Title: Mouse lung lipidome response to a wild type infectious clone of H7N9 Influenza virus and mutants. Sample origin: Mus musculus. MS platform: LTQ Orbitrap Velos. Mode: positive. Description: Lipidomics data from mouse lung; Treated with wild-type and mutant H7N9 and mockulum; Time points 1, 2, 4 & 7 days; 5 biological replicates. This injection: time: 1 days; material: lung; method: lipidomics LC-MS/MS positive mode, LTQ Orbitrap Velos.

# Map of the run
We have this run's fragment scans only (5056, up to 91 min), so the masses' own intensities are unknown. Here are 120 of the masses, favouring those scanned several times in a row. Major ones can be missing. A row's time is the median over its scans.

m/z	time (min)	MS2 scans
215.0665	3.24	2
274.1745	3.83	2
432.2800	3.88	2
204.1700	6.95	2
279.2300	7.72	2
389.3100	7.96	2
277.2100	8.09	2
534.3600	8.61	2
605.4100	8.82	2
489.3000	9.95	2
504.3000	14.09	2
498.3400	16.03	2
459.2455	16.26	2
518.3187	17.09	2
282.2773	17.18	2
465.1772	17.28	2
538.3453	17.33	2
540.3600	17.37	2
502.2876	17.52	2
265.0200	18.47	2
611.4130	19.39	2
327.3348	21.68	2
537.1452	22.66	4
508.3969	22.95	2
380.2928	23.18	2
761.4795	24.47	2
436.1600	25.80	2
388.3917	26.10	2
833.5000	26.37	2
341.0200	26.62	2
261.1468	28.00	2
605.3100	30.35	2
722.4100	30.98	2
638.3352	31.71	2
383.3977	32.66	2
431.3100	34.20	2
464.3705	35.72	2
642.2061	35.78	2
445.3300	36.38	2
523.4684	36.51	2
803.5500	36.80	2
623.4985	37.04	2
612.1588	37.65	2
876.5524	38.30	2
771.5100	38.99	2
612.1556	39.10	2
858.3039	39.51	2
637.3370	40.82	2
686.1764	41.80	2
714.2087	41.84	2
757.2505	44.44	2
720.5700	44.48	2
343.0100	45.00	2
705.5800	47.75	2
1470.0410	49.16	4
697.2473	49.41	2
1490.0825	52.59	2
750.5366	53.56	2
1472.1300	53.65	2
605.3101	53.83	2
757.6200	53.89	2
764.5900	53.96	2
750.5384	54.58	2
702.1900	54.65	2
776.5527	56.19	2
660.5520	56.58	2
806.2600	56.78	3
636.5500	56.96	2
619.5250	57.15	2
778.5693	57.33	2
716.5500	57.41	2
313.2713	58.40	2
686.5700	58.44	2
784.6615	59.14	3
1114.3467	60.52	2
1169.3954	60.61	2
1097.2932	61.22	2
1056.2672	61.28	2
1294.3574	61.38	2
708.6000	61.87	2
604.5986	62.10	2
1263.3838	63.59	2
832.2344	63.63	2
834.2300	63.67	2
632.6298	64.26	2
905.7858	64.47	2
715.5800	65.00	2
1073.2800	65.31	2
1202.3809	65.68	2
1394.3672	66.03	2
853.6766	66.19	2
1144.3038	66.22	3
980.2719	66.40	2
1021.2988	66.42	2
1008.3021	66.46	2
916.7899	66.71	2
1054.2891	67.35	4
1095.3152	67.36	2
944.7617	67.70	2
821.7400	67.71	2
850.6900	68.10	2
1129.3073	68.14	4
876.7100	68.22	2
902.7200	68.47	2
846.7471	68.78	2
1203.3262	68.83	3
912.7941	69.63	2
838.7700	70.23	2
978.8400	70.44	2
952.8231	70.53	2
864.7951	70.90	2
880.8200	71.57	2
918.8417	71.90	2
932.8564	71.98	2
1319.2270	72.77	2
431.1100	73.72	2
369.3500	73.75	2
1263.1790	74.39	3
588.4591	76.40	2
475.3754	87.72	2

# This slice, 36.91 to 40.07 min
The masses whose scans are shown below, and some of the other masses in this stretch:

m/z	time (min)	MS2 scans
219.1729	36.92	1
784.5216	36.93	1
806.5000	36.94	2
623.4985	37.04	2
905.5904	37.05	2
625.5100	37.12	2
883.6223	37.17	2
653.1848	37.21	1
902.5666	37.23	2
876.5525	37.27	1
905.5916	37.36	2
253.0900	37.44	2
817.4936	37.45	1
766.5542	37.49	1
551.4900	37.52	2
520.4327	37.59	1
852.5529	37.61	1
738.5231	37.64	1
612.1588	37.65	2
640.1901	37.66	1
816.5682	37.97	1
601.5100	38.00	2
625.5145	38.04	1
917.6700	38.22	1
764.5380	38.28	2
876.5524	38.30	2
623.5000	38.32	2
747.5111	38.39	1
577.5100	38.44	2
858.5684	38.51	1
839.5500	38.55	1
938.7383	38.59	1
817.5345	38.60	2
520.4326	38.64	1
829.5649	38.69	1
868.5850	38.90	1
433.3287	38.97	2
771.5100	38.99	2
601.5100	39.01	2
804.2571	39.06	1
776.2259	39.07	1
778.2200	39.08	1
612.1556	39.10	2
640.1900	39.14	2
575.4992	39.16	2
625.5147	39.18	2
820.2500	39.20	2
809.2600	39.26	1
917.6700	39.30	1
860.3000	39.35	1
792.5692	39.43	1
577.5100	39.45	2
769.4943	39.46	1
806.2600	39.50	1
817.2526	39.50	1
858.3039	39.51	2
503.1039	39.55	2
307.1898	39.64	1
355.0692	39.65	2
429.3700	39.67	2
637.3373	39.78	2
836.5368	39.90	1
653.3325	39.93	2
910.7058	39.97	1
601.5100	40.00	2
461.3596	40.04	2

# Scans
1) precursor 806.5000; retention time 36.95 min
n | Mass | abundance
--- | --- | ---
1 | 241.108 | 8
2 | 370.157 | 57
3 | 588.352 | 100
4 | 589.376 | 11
Likely formula C48H69N3O6 ([M+Na]+, ion C48H69N3NaO6+). Class: Benzene and substituted derivatives. This scan alone may not settle the call.
Assigned peaks: 588.352: C37H47N3NaO2+; 370.157: C28H20N+

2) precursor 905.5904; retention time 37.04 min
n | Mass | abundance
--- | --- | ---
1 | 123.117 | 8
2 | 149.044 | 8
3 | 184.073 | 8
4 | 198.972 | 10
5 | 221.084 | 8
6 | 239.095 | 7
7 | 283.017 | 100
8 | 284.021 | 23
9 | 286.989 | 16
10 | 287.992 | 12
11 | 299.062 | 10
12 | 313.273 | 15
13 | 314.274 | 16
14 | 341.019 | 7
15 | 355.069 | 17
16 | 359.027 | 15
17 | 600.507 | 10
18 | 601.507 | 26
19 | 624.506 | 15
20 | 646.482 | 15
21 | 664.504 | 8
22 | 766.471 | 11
Fragments with one fitting formula: 123.117 C9H15+. Formula: undetermined. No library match.

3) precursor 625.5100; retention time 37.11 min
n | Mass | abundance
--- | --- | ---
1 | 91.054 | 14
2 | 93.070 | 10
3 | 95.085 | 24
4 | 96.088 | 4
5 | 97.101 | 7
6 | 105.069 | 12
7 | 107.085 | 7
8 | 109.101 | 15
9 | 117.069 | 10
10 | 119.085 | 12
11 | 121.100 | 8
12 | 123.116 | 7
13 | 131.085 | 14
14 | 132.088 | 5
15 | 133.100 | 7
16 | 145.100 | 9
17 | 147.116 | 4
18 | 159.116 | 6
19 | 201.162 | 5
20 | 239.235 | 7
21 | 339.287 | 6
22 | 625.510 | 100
Fragments with one fitting formula: 159.116 C12H15+, 147.116 C11H15+, 145.100 C11H13+, 133.100 C10H13+, 131.085 C10H11+, 123.116 C9H15+, 121.100 C9H13+, 119.085 C9H11+, 117.069 C9H9+, 109.101 C8H13+, 107.085 C8H11+, 105.069 C8H9+, 97.101 C7H13+, 95.085 C7H11+, 93.070 C7H9+, 91.054 C7H7+. Possible markers: 91.054 (benzyl or tropylium). Formula candidates: C36H69N2O6+, score 0.40. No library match.

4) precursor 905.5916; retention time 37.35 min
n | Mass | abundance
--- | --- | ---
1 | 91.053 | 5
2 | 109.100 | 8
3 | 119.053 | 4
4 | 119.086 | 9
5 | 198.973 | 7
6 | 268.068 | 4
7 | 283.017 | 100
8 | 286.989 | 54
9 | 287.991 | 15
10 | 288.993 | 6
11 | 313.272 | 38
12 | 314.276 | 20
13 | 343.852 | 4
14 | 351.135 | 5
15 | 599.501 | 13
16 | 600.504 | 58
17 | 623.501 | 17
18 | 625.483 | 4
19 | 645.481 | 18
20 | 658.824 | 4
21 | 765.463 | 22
Fragments with one fitting formula: 119.086 C9H11+, 109.100 C8H13+. Formula: undetermined. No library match.

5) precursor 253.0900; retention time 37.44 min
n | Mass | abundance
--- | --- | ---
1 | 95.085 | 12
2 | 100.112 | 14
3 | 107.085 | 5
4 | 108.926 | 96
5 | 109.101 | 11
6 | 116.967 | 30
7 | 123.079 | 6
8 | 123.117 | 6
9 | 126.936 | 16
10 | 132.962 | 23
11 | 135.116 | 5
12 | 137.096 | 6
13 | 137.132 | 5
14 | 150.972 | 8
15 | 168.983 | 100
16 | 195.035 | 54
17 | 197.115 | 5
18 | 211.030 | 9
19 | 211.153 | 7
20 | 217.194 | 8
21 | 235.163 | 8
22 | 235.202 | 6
Fragments with one fitting formula: 137.096 C9H13O+, 123.117 C9H15+, 109.101 C8H13+, 95.085 C7H11+. Formula: undetermined. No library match.

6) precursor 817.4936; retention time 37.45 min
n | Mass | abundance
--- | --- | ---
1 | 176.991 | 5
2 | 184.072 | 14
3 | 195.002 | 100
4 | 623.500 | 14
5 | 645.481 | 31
Tentative composition C44H75NaO10P+.
Assigned peaks: 195.002: C3H9NaO6P+; 176.991: C3H7NaO5P+

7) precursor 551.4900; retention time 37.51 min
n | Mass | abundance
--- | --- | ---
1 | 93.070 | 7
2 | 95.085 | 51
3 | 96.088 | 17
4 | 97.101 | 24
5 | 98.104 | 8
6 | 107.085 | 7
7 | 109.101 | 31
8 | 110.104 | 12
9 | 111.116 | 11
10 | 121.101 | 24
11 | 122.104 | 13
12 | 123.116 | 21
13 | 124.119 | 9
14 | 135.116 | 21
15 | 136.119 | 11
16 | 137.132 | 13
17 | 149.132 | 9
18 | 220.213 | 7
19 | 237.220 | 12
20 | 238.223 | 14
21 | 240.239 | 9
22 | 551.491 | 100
Fragments with one fitting formula: 149.132 C11H17+, 137.132 C10H17+, 135.116 C10H15+, 123.116 C9H15+, 121.101 C9H13+, 111.116 C8H15+, 109.101 C8H13+, 107.085 C8H11+, 97.101 C7H13+, 95.085 C7H11+, 93.070 C7H9+. Formula candidates: C37H63N2O+, score 0.10. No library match.

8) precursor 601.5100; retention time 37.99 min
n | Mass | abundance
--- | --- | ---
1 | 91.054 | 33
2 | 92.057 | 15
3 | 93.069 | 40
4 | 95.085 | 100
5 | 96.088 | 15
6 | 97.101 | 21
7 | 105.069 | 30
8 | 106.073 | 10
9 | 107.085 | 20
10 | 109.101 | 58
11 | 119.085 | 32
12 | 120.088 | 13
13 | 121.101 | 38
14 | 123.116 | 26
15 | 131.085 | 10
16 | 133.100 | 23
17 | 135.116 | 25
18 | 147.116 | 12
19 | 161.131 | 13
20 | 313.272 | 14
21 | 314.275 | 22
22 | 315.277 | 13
Formula candidates: C34H69N2O6+, score 0.60. If right, neutral C34H65NO6, [M+NH4]+. If C34H69N2O6+: fragment formulas: 315.277 C21H35N2+, 313.272 C19H37O3+, 161.131 C12H17+, 147.116 C11H15+, 135.116 C10H15+, 133.100 C10H13+, 131.085 C10H11+, 123.116 C9H15+, 121.101 C9H13+, 119.085 C9H11+, 109.101 C8H13+, 107.085 C8H11+, 105.069 C8H9+, 97.101 C7H13+, 95.085 C7H11+, 93.069 C7H9+, 91.054 C7H7+. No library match.

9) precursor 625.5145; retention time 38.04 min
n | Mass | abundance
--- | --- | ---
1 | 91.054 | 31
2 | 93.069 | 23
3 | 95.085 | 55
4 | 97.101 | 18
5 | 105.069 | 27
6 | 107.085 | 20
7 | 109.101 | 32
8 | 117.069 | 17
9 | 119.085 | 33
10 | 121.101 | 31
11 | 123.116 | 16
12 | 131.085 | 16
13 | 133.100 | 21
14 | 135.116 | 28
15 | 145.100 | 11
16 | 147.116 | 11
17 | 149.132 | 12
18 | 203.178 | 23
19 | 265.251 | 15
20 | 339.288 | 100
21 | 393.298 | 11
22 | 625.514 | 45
Likely formula C41H70O5 ([M+H-H2O]+, ion C41H69O4+). Class: Glycerolipids.
Assigned peaks: 625.514: precursor; 393.298: C24H41O4+; 339.288: C21H39O3+; 265.251: C18H33O+; 203.178: C15H23+; 149.132: C11H17+; 147.116: C11H15+; 145.100: C11H13+; 135.116: C10H15+; 133.100: C10H13+; 131.085: C10H11+; 123.116: C9H15+; 121.101: C9H13+; 119.085: C9H11+; 117.069: C9H9+; 109.101: C8H13+; 107.085: C8H11+; 105.069: C8H9+; 97.101: C7H13+; 95.085: C7H11+; 93.069: C7H9+; 91.054: C7H7+

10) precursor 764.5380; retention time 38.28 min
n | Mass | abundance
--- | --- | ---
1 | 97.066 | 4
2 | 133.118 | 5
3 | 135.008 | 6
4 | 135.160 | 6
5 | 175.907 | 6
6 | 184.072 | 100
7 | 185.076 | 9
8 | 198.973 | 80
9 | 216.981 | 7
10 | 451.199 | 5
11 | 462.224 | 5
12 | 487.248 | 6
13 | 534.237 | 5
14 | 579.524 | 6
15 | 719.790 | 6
Tentative composition C40H79NO10P+. This scan alone may not settle the call.
Assigned peaks: 184.072: C5H15NO4P+

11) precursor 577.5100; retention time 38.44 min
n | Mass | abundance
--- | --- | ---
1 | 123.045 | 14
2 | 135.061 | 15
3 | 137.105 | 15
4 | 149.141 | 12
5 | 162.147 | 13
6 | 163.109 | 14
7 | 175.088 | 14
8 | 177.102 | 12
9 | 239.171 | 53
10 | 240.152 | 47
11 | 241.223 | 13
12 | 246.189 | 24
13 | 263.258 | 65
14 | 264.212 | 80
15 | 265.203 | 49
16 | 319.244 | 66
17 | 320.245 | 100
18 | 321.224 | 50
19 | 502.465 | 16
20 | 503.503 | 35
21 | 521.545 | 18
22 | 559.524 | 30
Formula: undetermined. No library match.

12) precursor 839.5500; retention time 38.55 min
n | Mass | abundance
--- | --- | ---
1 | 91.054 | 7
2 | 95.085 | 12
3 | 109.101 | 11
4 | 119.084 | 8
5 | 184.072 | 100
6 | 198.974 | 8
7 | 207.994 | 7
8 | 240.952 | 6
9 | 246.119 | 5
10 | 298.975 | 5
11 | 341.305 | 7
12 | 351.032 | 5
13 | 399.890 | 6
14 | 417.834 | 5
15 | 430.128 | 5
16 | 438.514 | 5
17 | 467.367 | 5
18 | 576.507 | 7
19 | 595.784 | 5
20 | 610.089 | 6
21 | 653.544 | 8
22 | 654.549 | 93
Fragments with one fitting formula: 119.084 C9H11+, 109.101 C8H13+, 95.085 C7H11+, 91.054 C7H7+. Formula: undetermined. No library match.

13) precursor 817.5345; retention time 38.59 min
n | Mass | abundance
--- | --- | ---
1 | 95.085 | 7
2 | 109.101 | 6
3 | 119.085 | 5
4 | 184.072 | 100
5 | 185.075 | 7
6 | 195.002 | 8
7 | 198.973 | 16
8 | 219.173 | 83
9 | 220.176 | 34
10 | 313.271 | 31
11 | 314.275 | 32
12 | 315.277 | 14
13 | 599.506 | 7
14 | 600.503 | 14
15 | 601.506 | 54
Fragments with one fitting formula: 109.101 C8H13+, 95.085 C7H11+. Formula: undetermined. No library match.

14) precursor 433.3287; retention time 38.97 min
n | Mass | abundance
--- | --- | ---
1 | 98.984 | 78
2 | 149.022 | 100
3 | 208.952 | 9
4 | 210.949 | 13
Tentative composition C27H45O4+.
Candidates for C27H44O4 [M+H]+, with the chance of each: 2-O-decyl 1-O-nonyl benzene-1,2-dicarboxylate, CCCCCCCCCCOC(=O)c1ccccc1C(=O)OCCCCCCCCC (0.16); none of these (0.84)
Assigned peaks: 149.022: C8H5O3+

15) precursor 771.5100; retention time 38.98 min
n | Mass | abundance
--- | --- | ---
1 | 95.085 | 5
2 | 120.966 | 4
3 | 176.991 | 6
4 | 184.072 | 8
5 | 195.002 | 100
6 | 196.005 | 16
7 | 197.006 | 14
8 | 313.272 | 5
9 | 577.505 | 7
Tentative composition C40H77NaO10P+.
Assigned peaks: 313.272: C19H37O3+; 195.002: C3H9NaO6P+; 176.991: C3H7NaO5P+; 95.085: C7H11+

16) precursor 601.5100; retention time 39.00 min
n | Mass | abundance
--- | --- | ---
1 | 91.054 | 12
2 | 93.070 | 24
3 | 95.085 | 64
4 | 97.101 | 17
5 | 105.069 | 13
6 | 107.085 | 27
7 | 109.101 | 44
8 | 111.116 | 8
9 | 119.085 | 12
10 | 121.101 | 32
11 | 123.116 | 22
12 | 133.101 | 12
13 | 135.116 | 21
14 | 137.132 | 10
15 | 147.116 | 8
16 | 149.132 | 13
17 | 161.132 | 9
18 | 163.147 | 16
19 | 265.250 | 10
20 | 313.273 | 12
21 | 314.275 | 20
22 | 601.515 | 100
Formula candidates: C34H69N2O6+, score 0.68. If C34H69N2O6+: fragment formulas: 313.273 C19H37O3+, 265.250 C18H33O+, 163.147 C12H19+, 161.132 C12H17+, 149.132 C11H17+, 147.116 C11H15+, 137.132 C10H17+, 135.116 C10H15+, 133.101 C10H13+, 123.116 C9H15+, 121.101 C9H13+, 119.085 C9H11+, 111.116 C8H15+, 109.101 C8H13+, 107.085 C8H11+, 105.069 C8H9+, 97.101 C7H13+, 95.085 C7H11+, 93.070 C7H9+, 91.054 C7H7+. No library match.

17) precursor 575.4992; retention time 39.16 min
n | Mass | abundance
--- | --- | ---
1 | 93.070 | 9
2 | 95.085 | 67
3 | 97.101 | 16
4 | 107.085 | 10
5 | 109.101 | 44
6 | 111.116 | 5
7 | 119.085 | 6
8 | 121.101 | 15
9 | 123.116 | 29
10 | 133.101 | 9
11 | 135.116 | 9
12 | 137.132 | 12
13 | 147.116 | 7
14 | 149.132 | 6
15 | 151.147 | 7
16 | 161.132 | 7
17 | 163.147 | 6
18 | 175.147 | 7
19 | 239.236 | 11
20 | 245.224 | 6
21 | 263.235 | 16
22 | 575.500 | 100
Tentative composition C37H67O4+.
Assigned peaks: 575.500: precursor; 263.235: C18H31O+; 245.224: C18H29+; 239.236: C16H31O+; 175.147: C13H19+; 163.147: C12H19+; 161.132: C12H17+; 151.147: C11H19+; 149.132: C11H17+; 147.116: C11H15+; 137.132: C10H17+; 135.116: C10H15+; 133.101: C10H13+; 123.116: C9H15+; 121.101: C9H13+; 119.085: C9H11+; 111.116: C8H15+; 109.101: C8H13+; 107.085: C8H11+; 97.101: C7H13+; 95.085: C7H11+; 93.070: C7H9+

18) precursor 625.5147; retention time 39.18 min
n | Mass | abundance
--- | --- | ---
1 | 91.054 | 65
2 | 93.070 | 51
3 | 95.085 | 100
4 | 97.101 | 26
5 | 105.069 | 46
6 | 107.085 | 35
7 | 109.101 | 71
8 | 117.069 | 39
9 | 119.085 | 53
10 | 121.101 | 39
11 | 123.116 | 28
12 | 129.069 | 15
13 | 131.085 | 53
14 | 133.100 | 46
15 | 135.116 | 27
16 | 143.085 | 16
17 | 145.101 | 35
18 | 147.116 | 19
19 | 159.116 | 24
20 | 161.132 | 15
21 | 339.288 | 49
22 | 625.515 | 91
Likely formula C41H70O5 ([M+H-H2O]+, ion C41H69O4+). Class: Glycerolipids.
Assigned peaks: 625.515: precursor; 339.288: C21H39O3+; 161.132: C12H17+; 159.116: C12H15+; 147.116: C11H15+; 145.101: C11H13+; 143.085: C11H11+; 135.116: C10H15+; 133.100: C10H13+; 131.085: C10H11+; 129.069: C10H9+; 123.116: C9H15+; 121.101: C9H13+; 119.085: C9H11+; 117.069: C9H9+; 109.101: C8H13+; 107.085: C8H11+; 105.069: C8H9+; 97.101: C7H13+; 95.085: C7H11+; 93.070: C7H9+; 91.054: C7H7+

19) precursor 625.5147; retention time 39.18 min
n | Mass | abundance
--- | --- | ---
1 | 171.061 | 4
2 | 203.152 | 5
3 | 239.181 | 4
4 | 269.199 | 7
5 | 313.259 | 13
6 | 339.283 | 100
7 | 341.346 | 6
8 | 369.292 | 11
Composition C41H69O4+; not identified further. This scan alone may not settle the call. Much of the strong signal is not assigned to this ion.

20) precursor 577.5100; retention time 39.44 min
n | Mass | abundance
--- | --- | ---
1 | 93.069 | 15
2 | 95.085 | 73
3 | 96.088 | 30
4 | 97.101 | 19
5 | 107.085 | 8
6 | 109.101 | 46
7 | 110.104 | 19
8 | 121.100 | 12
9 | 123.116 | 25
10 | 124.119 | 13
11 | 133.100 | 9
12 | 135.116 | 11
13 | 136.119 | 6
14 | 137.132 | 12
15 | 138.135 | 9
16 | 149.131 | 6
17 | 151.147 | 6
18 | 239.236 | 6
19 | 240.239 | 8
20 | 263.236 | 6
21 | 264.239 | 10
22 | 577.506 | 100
Fragments with one fitting formula: 151.147 C11H19+, 149.131 C11H17+, 137.132 C10H17+, 135.116 C10H15+, 133.100 C10H13+, 123.116 C9H15+, 121.100 C9H13+, 109.101 C8H13+, 107.085 C8H11+, 97.101 C7H13+, 95.085 C7H11+, 93.069 C7H9+. Formula: undetermined. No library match.

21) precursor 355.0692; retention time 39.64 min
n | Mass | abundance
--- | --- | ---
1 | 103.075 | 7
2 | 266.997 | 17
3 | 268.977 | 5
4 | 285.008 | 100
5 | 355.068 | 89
Likely siloxane background ion.

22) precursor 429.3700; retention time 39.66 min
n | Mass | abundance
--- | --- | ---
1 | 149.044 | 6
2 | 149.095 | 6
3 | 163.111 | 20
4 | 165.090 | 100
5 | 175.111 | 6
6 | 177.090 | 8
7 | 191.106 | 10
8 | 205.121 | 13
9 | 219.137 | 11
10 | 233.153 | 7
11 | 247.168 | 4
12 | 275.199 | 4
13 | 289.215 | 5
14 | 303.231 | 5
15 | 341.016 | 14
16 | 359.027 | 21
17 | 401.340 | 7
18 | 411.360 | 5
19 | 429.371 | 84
Composition C29H49O2+; not identified further. Class: Prenol lipids.
Assigned peaks: 429.371: precursor; 411.360: C29H47O+; 401.340: C27H45O2+; 303.231: C20H31O2+; 289.215: C19H29O2+; 275.199: C18H27O2+; 247.168: C16H23O2+; 233.153: C15H21O2+; 219.137: C14H19O2+; 205.121: C13H17O2+; 191.106: C12H15O2+; 177.090: C11H13O2+; 175.111: C12H15O+; 165.090: C10H13O2+; 163.111: C11H15O+; 149.095: C10H13O+

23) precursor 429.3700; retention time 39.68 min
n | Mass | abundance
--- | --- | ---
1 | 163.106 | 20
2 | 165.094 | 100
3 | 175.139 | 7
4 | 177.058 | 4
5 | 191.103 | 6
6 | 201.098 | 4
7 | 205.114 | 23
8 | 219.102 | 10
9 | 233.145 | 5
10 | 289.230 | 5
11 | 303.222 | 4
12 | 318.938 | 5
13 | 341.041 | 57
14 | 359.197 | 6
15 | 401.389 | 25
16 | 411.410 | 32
Composition C29H49O2+; not identified further. This scan alone may not settle the call. Much of the strong signal is not assigned to this ion.

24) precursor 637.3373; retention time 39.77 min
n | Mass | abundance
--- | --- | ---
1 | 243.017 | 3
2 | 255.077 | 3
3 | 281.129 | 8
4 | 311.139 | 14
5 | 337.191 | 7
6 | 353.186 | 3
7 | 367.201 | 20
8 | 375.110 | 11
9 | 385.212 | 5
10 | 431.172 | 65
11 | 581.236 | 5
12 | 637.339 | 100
Formula candidates: C34H55O7P2+, score 0.47. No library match.

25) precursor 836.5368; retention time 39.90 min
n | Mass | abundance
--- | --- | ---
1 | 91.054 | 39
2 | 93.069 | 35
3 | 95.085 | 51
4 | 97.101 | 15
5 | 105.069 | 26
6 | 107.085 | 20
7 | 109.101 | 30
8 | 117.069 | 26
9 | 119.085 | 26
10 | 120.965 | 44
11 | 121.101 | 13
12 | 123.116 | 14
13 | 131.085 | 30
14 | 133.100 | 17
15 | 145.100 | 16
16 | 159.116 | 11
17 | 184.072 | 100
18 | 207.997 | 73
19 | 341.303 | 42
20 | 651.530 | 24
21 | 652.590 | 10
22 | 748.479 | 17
[M+H]+ of PS 40:6, C46H78NO10P.
Assigned peaks: 748.479: C46H69O6P+•; 341.303: C21H41O3+; 184.072: C5H15NO4P+; 159.116: C12H15+; 145.100: C11H13+; 133.100: C10H13+; 131.085: C10H11+; 123.116: C9H15+; 121.101: C9H13+; 119.085: C9H11+; 117.069: C9H9+; 109.101: C8H13+; 107.085: C8H11+; 105.069: C8H9+; 97.101: C7H13+; 95.085: C7H11+; 93.069: C7H9+; 91.054: C7H7+

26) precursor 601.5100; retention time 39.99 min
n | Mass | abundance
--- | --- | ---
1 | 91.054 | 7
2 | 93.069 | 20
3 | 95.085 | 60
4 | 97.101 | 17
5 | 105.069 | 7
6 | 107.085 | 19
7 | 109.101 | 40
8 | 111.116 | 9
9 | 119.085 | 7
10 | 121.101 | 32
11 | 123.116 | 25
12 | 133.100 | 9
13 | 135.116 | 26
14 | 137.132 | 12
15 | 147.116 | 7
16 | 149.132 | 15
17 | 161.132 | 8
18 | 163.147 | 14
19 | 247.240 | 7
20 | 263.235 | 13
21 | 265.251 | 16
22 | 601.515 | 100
Fragments with one fitting formula: 163.147 C12H19+, 161.132 C12H17+, 149.132 C11H17+, 147.116 C11H15+, 137.132 C10H17+, 135.116 C10H15+, 133.100 C10H13+, 123.116 C9H15+, 121.101 C9H13+, 119.085 C9H11+, 111.116 C8H15+, 109.101 C8H13+, 107.085 C8H11+, 105.069 C8H9+, 97.101 C7H13+, 95.085 C7H11+, 93.069 C7H9+, 91.054 C7H7+. Formula: undetermined. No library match.

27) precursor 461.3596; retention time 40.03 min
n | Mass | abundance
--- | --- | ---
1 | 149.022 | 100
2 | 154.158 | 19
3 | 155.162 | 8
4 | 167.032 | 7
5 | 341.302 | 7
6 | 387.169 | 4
Tentative composition C29H49O4+. This spectrum alone may not be enough to confirm it.
Assigned peaks: 341.302: C21H41O3+; 167.032: C8H7O4+; 149.022: C8H5O3+

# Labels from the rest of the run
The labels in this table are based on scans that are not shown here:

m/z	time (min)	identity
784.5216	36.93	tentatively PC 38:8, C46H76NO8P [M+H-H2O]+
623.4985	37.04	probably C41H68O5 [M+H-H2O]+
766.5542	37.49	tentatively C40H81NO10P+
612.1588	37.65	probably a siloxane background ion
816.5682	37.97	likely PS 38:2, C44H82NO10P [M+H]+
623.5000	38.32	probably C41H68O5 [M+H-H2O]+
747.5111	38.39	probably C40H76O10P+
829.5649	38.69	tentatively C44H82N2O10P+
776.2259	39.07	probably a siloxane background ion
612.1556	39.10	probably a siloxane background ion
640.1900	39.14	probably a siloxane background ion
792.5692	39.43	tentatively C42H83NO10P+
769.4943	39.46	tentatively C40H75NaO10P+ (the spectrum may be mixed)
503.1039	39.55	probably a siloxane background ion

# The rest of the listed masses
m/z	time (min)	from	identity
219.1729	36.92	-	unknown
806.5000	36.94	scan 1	probably C48H69N3O6 [M+Na]+
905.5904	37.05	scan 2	unknown
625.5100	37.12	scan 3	unknown
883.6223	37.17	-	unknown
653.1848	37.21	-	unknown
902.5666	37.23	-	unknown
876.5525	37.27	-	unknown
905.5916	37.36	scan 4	unknown
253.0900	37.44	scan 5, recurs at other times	unknown (perhaps background, or a peak's tail)
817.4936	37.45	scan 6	tentatively C44H75NaO10P+
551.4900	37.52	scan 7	unknown
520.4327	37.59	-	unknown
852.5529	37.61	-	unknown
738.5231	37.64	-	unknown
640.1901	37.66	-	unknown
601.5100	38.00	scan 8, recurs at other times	unknown (perhaps background, or a peak's tail)
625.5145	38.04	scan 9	probably C41H70O5 [M+H-H2O]+
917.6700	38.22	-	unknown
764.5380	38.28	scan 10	tentatively C40H79NO10P+
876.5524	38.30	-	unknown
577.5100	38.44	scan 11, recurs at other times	unknown (perhaps background, or a peak's tail)
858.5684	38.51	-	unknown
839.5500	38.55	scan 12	unknown
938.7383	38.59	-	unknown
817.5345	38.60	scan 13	unknown
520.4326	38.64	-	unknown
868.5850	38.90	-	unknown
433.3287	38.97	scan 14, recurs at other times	tentatively C27H45O4+ (perhaps background, or a peak's tail)
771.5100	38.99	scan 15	tentatively C40H77NaO10P+
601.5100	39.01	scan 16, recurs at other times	unknown (perhaps background, or a peak's tail)
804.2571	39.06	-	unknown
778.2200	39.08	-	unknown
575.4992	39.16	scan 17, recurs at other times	tentatively C37H67O4+ (perhaps background, or a peak's tail)
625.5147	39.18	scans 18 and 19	probably C41H70O5 [M+H-H2O]+
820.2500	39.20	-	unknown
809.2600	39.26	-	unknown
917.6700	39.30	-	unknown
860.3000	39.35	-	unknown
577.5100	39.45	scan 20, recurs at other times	unknown (perhaps background, or a peak's tail)
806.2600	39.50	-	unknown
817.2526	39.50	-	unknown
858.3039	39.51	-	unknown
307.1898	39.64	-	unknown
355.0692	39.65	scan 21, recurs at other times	probably a siloxane background ion (perhaps background, or a peak's tail)
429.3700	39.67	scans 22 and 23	C29H49O2+
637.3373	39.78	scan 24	unknown
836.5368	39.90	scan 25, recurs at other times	PS 40:6, C46H78NO10P [M+H]+ (perhaps background, or a peak's tail)
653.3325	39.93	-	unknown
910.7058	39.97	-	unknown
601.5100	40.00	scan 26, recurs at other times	unknown (perhaps background, or a peak's tail)
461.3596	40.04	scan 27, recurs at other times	tentatively C29H49O4+ (perhaps background, or a peak's tail)